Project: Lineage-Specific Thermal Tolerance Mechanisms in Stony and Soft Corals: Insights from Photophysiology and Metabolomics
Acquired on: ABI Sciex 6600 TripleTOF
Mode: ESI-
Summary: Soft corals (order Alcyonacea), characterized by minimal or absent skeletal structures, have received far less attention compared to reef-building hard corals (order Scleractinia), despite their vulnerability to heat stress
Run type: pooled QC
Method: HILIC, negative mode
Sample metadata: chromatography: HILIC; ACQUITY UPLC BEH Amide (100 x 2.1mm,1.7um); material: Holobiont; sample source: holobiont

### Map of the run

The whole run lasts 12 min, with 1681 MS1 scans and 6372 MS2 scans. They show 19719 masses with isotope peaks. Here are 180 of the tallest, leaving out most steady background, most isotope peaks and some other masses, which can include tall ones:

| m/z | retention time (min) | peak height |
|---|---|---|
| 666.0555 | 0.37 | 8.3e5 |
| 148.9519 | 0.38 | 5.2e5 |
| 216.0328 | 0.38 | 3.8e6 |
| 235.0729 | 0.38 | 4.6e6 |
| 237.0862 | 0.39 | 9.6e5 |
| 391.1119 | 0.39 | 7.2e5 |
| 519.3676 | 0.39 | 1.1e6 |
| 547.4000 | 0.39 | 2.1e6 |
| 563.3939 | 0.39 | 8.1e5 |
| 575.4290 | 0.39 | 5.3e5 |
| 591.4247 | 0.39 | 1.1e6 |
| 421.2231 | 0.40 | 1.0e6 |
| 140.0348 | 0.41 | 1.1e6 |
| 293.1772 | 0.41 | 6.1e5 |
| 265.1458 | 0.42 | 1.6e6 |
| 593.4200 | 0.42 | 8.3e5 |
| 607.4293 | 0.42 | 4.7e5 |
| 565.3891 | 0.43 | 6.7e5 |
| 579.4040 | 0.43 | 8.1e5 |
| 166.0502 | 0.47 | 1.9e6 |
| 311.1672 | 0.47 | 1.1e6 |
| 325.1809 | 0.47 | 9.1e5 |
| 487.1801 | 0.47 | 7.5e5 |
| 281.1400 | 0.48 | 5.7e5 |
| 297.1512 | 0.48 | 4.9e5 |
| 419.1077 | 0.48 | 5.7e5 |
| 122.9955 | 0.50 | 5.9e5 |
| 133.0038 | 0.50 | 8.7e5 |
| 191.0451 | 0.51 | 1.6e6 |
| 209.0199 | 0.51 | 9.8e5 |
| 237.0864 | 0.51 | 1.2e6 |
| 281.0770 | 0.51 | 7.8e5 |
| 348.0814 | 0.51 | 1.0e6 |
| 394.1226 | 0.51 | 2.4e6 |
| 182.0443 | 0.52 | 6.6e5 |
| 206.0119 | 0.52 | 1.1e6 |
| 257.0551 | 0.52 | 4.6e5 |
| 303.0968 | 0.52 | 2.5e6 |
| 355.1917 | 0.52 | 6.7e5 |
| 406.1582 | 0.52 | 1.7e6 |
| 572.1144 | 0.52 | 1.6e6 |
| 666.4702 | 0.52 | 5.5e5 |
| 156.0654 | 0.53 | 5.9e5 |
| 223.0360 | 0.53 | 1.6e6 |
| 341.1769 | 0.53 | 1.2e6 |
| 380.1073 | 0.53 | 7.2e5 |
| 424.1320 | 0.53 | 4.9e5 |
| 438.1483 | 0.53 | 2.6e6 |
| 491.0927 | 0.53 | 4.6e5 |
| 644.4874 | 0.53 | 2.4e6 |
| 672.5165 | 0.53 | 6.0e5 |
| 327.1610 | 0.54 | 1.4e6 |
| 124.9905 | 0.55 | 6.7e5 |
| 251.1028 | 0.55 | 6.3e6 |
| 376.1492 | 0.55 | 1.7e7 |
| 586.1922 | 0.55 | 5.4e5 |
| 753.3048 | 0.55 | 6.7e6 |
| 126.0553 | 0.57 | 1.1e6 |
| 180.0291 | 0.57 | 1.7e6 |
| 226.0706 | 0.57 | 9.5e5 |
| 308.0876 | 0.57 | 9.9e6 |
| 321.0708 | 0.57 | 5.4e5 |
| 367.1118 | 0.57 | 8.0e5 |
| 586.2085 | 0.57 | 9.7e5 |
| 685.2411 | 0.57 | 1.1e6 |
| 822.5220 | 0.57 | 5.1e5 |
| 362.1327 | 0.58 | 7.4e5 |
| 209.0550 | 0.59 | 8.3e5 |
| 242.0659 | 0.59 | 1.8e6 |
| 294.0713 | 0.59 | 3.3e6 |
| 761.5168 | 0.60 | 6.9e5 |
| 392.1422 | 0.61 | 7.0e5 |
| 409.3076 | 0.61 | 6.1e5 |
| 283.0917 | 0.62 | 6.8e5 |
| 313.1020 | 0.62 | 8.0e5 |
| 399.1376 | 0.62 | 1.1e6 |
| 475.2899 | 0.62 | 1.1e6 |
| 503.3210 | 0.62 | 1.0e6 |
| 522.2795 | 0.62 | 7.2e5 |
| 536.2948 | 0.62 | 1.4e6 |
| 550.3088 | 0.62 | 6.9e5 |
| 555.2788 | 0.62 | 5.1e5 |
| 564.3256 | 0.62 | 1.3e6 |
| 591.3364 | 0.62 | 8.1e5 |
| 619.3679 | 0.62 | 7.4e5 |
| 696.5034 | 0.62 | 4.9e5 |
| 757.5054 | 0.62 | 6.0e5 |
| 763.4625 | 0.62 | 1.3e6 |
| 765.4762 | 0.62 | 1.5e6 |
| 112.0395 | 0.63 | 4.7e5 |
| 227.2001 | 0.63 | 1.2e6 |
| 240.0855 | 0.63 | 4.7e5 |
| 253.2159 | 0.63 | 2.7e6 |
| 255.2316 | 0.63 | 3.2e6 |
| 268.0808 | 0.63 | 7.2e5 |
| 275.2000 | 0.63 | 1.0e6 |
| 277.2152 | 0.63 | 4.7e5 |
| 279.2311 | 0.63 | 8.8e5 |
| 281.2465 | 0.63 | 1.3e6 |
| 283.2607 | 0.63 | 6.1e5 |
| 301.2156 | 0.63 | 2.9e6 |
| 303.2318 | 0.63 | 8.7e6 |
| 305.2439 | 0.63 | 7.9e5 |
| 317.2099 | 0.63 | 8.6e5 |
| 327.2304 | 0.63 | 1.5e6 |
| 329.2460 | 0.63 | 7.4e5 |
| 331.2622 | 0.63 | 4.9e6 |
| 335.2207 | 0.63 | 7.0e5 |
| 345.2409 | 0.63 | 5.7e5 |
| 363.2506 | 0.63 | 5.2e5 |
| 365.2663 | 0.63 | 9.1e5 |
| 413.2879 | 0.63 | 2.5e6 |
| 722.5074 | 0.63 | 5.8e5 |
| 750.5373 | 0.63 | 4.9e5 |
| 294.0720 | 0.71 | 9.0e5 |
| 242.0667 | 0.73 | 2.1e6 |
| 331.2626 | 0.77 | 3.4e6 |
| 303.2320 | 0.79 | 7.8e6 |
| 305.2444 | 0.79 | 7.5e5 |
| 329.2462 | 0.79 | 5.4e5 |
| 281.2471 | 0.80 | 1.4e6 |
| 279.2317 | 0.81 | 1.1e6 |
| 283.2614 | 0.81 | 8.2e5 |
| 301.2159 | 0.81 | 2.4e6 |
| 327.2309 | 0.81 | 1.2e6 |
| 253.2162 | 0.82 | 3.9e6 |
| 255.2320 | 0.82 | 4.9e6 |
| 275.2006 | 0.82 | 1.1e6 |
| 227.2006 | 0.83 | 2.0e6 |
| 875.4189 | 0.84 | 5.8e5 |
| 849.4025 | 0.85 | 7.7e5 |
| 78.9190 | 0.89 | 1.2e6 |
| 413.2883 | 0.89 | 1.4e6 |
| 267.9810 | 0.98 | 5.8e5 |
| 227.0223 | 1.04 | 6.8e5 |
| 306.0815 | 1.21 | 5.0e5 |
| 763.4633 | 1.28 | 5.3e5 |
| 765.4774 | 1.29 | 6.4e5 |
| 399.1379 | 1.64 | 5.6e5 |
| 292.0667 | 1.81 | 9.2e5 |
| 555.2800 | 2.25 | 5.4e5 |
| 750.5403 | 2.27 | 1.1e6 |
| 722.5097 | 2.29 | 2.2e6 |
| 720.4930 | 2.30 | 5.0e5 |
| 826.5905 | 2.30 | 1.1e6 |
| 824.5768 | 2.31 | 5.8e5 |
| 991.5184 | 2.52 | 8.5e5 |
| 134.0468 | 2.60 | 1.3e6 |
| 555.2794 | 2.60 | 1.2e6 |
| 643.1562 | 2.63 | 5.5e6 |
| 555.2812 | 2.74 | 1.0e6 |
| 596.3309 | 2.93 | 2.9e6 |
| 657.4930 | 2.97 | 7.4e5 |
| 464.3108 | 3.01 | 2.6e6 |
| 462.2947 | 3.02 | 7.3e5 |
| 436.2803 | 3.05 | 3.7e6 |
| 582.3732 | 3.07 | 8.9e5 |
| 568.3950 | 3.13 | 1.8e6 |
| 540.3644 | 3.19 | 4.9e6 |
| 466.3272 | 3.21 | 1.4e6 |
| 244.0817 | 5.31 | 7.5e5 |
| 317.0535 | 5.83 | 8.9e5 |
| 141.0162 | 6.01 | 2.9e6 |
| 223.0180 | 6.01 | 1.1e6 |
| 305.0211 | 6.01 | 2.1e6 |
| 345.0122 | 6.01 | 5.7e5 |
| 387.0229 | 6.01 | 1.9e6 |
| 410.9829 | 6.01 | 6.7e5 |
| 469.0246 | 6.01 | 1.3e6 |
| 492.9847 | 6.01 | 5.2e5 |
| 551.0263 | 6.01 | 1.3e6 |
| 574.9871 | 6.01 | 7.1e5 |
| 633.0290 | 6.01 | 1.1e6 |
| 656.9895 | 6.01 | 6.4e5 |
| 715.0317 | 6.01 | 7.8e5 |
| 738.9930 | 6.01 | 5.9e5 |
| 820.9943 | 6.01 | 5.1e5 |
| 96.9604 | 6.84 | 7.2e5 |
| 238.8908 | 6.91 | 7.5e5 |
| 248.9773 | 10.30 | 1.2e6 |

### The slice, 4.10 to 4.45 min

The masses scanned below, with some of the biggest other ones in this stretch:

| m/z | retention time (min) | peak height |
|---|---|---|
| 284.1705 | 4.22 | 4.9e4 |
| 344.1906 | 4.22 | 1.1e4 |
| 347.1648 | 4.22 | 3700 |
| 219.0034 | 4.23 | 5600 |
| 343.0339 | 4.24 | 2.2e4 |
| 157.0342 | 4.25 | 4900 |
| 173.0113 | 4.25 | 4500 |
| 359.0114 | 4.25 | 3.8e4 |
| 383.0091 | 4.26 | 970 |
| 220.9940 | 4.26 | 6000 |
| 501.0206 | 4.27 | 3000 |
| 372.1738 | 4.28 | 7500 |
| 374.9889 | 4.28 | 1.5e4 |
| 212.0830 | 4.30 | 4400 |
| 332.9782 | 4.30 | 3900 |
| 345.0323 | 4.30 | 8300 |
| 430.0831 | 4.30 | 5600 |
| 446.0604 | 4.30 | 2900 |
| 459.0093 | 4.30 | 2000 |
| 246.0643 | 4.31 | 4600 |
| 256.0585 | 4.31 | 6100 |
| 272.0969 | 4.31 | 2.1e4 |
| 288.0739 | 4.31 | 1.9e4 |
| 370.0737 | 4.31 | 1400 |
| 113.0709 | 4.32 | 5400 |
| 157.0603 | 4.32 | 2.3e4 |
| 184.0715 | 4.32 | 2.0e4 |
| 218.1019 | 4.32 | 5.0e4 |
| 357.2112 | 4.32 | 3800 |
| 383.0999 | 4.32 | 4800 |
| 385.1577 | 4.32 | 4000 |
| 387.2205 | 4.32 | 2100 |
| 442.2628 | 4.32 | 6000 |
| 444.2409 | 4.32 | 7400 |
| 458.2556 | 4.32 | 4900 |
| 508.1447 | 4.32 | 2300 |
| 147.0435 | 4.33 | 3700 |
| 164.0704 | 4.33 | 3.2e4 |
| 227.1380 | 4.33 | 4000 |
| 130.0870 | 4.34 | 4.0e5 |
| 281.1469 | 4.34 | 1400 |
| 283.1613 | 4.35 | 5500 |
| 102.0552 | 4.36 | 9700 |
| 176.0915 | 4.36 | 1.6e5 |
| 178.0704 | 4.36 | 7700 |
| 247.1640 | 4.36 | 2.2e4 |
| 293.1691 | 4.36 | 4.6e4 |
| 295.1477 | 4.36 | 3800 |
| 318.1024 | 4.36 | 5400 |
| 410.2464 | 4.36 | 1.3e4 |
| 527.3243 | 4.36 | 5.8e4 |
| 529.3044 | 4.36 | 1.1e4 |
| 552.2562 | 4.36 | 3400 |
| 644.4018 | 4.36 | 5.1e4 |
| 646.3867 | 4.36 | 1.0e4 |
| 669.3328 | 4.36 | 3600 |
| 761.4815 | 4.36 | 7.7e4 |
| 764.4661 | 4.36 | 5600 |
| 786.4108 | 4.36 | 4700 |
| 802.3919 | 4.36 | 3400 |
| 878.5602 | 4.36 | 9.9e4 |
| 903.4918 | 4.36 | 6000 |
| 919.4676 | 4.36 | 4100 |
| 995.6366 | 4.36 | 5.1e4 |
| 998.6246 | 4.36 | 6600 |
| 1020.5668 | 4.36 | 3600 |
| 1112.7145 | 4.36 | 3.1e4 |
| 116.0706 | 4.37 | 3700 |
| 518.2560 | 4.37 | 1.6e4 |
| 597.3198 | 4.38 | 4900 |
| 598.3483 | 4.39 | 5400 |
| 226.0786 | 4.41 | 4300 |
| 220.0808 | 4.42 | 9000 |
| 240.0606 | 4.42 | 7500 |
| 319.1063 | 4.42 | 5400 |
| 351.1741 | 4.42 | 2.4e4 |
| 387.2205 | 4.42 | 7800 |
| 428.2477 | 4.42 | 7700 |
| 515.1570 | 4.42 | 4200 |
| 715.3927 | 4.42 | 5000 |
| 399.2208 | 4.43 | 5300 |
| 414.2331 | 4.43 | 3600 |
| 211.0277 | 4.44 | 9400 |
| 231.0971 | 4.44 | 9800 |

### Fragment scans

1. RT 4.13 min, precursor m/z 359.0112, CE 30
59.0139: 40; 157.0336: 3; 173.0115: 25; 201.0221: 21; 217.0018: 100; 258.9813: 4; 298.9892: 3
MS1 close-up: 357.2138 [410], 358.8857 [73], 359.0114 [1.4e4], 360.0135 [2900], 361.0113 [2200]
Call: By mass alone: 59.0139 C2H3O2-. Formula candidates: C13H13O8P2- 0.29. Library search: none.

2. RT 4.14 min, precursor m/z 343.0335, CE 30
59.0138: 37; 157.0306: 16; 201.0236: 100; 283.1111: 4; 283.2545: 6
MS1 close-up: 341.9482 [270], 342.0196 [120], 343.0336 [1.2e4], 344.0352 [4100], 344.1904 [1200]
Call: By mass alone: 59.0138 C2H3O2-. No confident formula. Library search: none.

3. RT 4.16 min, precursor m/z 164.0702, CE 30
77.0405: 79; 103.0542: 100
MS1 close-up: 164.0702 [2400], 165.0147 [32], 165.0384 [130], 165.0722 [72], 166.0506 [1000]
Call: Likely Phenylalanine, NC(Cc1ccccc1)C(=O)O (C9H11NO2, [M-H]-). Class: Carboxylic acids and derivatives. A better scan would help confirm this.
Fragment ions:
  77.0405: C6H5- (C3H5NO2 lost)
  103.0542: C8H7- (CH3NO2 lost)
Structure candidates for C9H11NO2 [M-H]-, most likely first:
  Phenylalanine, NC(Cc1ccccc1)C(=O)O 0.80
  2-amino-2-cyclohepta-2,4,6-trien-1-ylacetic acid, NC(C(=O)O)C1C=CC=CC=C1 0.04
  none of these 0.16

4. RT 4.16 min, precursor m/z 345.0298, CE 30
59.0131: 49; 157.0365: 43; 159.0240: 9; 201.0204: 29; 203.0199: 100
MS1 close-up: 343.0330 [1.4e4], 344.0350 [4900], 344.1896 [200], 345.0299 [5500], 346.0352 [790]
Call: By mass alone: 59.0131 C2H3O2-. Formula candidates: C13H15O7P2- 0.48; C14H9N4O5S- 0.23. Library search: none.

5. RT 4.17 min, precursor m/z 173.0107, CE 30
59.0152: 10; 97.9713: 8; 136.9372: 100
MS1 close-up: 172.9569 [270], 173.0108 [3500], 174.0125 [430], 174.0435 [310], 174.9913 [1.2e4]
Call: Tentative composition C6H5O6-. This ion alone may not settle the call. Some main peaks are unassigned, so the spectrum may be mixed.

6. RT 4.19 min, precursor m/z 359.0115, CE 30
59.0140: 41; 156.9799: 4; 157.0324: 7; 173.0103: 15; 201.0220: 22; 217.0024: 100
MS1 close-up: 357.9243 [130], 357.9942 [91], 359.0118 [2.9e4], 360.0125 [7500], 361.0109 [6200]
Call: By mass alone: 59.0140 C2H3O2-. Formula candidates: C10H15O10S2- 0.11. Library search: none.

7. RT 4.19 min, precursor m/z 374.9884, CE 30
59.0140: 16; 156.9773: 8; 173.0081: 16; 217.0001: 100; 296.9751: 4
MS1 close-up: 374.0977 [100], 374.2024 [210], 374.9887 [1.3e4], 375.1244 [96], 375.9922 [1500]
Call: Formula candidates: C9H13O12P2- 0.66; C10H7N4O10S- 0.17. Top candidate: [M-H]- of C9H14O12P2. If C9H13O12P2-: assigned ions: 217.0001 C7H5O8-, 173.0081 C6H5O6-, 59.0140 C2H3O2-. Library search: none.

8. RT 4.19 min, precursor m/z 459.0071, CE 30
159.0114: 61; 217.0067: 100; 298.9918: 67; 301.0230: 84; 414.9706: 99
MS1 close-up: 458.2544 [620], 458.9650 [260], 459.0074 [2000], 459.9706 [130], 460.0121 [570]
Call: Reads as inorganic or metal-containing ion. A better scan would help confirm this.

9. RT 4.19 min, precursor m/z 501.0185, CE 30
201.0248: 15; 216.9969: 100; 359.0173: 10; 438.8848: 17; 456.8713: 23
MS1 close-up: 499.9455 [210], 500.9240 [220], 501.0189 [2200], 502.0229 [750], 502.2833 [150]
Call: Formula candidates: C22H14O12P- 0.33. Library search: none.

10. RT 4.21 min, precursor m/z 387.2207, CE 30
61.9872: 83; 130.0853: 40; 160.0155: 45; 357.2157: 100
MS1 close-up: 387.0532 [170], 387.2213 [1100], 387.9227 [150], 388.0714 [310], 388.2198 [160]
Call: Ion formula C17H31N4O6-; adduct and structure open. A better scan would help confirm this.
Fragment ions:
  357.2157: C16H29N4O5- (CH2O lost)

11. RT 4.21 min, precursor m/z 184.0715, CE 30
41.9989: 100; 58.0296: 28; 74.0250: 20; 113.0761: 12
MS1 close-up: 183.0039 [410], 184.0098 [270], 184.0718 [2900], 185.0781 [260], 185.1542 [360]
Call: Tentative composition C7H10N3O3-. Class: Carboxylic acids and derivatives.
Fragment ions:
  41.9989: CNO-
  58.0296: C2H4NO-
  74.0250: C2H4NO2-
Structure candidates for C7H11N3O3 [M-H]-, most likely first:
  N#CCCC(N)C(=O)NCC(=O)O (in silico) 0.10
  NC1=NC(C(=O)NCC(=O)O)CC1 (in silico) 0.03
  none of these 0.87

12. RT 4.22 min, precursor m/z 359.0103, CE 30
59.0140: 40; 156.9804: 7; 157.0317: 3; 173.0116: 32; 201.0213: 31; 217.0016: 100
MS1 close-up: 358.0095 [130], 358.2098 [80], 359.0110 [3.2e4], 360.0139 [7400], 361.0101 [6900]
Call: Formula candidates: C10H15O10S2- 0.70. Top candidate: [M-H]- of C10H16O10S2. If C10H15O10S2-: peaks explained: 201.0213 C8H9O4S-, 156.9804 C2H5O6S-, 59.0140 C2H3O2-. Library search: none.

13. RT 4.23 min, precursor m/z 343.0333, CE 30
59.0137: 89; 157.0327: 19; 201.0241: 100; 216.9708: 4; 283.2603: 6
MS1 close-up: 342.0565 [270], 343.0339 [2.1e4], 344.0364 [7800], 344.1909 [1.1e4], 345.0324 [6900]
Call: By mass alone: 59.0137 C2H3O2-. No confident formula. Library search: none.

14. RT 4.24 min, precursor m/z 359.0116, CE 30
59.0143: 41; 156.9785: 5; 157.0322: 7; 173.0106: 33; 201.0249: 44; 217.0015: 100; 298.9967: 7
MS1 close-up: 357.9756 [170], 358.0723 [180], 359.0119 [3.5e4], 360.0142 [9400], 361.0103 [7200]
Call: By mass alone: 59.0143 C2H3O2-. Formula candidates: C13H13O8P2- 0.24. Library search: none.

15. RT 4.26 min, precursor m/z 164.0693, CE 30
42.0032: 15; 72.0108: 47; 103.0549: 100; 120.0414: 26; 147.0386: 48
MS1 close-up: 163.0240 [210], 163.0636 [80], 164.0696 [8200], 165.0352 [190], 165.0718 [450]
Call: Likely Phenylalanine, NC(Cc1ccccc1)C(=O)O (C9H11NO2, [M-H]-).
Fragment ions:
  72.0108: C2H2NO2- (C7H8 lost)
  103.0549: C8H7- (CH3NO2 lost)
Structure candidates for C9H11NO2 [M-H]-, most likely first:
  Phenylalanine, NC(Cc1ccccc1)C(=O)O 0.84
  2-amino-2-cyclohepta-2,4,6-trien-1-ylacetic acid, NC(C(=O)O)C1C=CC=CC=C1 0.04
  none of these 0.12

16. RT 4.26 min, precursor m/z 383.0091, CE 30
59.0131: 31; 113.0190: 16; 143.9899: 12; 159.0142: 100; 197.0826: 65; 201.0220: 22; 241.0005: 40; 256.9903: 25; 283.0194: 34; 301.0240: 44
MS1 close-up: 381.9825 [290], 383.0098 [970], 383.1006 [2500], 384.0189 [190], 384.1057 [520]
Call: By mass alone: 59.0131 C2H3O2-. Formula candidates: C15H12ClN2O6S- 0.09. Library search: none. The spectrum may be mixed.

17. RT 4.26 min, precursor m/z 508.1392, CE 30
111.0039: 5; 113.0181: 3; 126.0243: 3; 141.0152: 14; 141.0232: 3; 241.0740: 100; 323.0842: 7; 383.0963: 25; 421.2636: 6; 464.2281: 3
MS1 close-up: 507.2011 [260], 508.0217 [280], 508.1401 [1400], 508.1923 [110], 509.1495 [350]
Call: Formula candidates: C20H31NO10PS- 0.09. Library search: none.

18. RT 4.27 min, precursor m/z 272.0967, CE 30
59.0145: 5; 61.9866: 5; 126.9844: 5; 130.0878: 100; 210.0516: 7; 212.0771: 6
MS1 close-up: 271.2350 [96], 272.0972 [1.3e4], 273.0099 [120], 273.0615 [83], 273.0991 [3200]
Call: By mass alone: 59.0145 C2H3O2-. Formula candidates: C12H18NO4S- 0.26. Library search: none.

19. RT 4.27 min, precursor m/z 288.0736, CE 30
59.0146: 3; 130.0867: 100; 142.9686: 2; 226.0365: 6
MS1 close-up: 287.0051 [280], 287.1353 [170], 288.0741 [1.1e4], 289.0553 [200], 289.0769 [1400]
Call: Formula candidates: C10H15N3O5P- 0.16. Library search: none.

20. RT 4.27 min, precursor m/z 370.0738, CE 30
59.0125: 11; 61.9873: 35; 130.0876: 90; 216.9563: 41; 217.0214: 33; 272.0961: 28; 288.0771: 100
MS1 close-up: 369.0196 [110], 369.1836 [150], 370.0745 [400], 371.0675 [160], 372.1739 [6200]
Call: Mass differences fit H3PO4 to 272.0961. By mass alone: 59.0125 C2H3O2-. No confident formula. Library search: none.

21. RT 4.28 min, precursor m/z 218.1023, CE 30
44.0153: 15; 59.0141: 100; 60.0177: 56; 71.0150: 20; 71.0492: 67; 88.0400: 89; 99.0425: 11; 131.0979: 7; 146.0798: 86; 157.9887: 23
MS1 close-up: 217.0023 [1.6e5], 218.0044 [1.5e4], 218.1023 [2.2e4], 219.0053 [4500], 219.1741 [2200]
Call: Ion formula C9H16NO5-; adduct and structure open. A better scan would help confirm this.
Fragment ions:
  44.0153: CH2NO-
  59.0141: C2H3O2-
  71.0150: C3H3O2-
  71.0492: C4H7O-
  88.0400: C3H6NO2-

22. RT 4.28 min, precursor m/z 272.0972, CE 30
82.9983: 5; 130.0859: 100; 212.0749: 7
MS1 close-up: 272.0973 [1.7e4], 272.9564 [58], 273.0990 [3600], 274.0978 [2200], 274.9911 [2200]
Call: Formula candidates: C8H18NO9- 0.43. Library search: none.

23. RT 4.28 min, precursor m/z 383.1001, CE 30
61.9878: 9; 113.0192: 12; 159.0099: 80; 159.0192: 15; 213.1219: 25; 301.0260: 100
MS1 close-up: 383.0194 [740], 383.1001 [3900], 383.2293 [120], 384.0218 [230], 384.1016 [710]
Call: Formula candidates: C15H19N4O6S- 0.09. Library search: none.

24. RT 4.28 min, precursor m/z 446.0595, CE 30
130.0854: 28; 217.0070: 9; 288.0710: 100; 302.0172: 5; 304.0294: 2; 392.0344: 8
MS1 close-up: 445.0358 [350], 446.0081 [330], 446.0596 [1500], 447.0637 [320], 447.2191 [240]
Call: Formula candidates: C15H17N3O11P- 0.23. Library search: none.

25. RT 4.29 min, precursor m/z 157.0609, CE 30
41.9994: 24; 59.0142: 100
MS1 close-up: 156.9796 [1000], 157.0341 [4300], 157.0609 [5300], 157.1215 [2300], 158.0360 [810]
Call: C6H9N2O3-; most likely C6H10N2O3 as [M-H]-. No structure assigned. The spectrum may be mixed.
Fragment ions:
  41.9994: CNO-
  59.0142: C2H3O2- (C4H6N2O lost)

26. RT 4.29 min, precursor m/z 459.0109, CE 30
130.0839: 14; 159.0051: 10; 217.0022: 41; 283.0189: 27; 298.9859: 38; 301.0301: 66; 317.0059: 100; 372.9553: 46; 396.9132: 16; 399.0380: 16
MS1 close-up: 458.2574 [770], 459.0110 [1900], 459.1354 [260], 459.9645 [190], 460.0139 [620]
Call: Reads as inorganic or metal-containing ion. A better scan would help confirm this.

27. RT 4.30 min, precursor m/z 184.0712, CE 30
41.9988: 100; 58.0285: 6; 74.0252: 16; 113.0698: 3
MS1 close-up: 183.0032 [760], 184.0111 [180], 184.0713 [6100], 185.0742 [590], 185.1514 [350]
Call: Tentative composition C7H10N3O3-. Class: Carboxylic acids and derivatives.
Fragment ions:
  41.9988: CNO-
  58.0285: C2H4NO-
  74.0252: C2H4NO2-
Structure candidates for C7H11N3O3 [M-H]-, most likely first:
  N#CCCC(N)C(=O)NCC(=O)O (in silico) 0.10
  NC1=NC(C(=O)NCC(=O)O)CC1 (in silico) 0.03
  none of these 0.87

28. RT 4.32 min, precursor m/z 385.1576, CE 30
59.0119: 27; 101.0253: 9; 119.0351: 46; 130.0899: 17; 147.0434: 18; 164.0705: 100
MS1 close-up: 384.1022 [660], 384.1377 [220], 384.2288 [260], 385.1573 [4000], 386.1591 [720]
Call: Tentative composition C17H25N2O8-.
Fragment ions:
  59.0119: C2H3O2-
  101.0253: C4H5O3-
  119.0351: C4H7O4-
  147.0434: C9H7O2-
  164.0705: C9H10NO2-

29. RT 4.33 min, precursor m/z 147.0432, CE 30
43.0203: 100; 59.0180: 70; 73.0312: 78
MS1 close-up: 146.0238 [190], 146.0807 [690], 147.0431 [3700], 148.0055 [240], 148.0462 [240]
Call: Comes out with scan 28, which has this ion among its fragments, so it may be a piece broken off in the ion source. Without that clue: Tentative composition C9H7O2-. A better scan would help confirm this. Some main peaks are unassigned, so the spectrum may be mixed.

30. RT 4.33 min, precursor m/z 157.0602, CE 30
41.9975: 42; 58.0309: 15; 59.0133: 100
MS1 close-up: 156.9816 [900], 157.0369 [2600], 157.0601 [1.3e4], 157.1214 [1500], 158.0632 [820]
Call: C6H9N2O3-; most likely C6H10N2O3 as [M-H]-. No structure assigned.
Fragment ions:
  41.9975: CNO-
  58.0309: C2H4NO- (C4H5NO2 lost)
  59.0133: C2H3O2- (C4H6N2O lost)

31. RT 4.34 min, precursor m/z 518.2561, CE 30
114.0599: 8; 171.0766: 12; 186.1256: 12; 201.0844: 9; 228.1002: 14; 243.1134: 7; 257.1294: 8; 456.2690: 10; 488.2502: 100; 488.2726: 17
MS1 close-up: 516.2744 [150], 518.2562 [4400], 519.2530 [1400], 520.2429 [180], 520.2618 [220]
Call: C25H36N5O7-; most likely C25H37N5O7 as [M-H]-. No structure assigned.
Fragment ions:
  171.0766: C7H11N2O3-
  186.1256: C8H16N3O2-
  243.1134: C14H15N2O2-
  257.1294: C15H17N2O2-
  488.2502: C24H34N5O6- (CH2O lost)

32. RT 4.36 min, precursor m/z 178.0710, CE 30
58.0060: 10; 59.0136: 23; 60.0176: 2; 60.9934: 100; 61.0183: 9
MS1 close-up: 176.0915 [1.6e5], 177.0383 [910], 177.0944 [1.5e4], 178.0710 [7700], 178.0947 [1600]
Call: Ion formula C6H12NO5-; adduct and structure open.
Fragment ions:
  59.0136: C2H3O2-
  60.9934: CHO3-

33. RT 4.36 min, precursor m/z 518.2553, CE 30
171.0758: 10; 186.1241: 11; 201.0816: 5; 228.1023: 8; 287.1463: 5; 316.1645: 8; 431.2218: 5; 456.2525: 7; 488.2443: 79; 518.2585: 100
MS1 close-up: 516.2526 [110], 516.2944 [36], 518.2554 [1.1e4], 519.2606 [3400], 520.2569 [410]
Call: C25H36N5O7-; most likely C25H37N5O7 as [M-H]-. No structure assigned.

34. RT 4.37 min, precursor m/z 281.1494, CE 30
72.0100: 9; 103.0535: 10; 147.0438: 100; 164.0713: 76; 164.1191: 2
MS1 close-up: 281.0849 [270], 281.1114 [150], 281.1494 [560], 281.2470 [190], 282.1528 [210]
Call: By mass alone: 72.0100 C2H2NO2-. No confident formula. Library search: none. The spectrum may be mixed.

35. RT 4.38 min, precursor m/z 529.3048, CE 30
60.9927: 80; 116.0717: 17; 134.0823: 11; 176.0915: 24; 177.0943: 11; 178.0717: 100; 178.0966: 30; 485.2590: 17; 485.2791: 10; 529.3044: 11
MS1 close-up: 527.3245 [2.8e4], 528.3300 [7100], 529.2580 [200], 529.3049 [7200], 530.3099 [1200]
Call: By mass alone: 116.0717 C5H10NO2-. No confident formula. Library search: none.

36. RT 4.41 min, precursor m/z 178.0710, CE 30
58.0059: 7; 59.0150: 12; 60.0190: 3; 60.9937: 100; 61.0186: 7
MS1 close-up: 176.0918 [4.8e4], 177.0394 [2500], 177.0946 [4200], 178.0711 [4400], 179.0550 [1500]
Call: Ion formula C6H12NO5-; adduct and structure open.
Fragment ions:
  59.0150: C2H3O2-
  60.9937: CHO3-

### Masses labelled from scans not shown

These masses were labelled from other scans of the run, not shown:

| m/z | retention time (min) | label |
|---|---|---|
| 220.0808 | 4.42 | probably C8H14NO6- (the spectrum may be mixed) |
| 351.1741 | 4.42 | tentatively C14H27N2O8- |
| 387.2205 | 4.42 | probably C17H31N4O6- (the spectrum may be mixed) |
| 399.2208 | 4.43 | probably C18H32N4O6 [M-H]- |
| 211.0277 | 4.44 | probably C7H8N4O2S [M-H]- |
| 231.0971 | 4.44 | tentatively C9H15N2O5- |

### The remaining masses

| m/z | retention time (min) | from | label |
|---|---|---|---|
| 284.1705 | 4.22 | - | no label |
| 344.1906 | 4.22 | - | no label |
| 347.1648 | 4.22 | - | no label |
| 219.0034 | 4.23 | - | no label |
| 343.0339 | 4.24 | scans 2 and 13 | no label |
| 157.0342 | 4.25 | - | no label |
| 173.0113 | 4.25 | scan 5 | tentatively C6H5O6- (the spectrum may be mixed) |
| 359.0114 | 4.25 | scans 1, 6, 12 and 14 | no label |
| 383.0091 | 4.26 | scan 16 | no label |
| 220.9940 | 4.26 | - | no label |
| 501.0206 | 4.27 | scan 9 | no label |
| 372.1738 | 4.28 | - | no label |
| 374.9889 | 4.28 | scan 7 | no label |
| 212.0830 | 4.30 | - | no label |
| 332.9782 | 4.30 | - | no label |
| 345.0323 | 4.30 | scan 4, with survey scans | probably an isotope peak of 343.0339 |
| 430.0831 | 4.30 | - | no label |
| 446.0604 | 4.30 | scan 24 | no label |
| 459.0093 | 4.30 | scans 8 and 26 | probably an inorganic or metal-containing ion |
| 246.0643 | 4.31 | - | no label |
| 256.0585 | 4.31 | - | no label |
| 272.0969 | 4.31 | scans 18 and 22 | no label |
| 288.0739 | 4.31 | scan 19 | no label |
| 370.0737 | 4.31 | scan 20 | no label |
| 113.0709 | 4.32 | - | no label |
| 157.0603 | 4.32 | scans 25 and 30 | probably C6H10N2O3 [M-H]- (the spectrum may be mixed) |
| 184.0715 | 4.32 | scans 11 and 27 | tentatively C7H10N3O3- |
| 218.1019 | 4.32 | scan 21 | probably C9H16NO5- |
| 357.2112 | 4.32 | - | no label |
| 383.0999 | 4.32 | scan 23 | no label |
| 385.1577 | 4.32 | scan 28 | tentatively C17H25N2O8- |
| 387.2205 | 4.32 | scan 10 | probably C17H31N4O6- |
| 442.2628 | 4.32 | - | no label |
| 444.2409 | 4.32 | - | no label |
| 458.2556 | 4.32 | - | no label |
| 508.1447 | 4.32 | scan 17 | no label |
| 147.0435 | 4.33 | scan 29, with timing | C9H7O2-, probably an in-source fragment of the molecule that gives 385.1577 (tentatively C17H25N2O8-) |
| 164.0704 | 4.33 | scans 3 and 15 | likely Phenylalanine, C9H11NO2 [M-H]- |
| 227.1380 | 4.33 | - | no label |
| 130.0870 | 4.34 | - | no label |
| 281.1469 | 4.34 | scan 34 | no label |
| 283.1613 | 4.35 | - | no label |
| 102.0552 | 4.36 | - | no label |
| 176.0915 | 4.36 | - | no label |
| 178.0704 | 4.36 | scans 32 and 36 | C6H12NO5- |
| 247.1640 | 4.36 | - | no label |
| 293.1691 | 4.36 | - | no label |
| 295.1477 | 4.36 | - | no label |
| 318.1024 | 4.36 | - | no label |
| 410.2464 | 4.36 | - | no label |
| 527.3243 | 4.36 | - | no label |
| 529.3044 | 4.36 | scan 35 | no label |
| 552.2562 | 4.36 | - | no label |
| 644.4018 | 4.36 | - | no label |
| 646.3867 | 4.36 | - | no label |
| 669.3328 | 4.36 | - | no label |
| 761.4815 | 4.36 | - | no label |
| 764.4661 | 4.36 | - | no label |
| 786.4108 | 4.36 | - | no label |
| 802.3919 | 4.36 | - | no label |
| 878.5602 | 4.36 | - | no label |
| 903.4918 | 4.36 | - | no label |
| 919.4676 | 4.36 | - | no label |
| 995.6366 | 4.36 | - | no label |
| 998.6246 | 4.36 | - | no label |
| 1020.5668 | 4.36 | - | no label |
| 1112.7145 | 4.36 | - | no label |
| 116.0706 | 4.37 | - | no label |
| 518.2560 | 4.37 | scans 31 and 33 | probably C25H37N5O7 [M-H]- |
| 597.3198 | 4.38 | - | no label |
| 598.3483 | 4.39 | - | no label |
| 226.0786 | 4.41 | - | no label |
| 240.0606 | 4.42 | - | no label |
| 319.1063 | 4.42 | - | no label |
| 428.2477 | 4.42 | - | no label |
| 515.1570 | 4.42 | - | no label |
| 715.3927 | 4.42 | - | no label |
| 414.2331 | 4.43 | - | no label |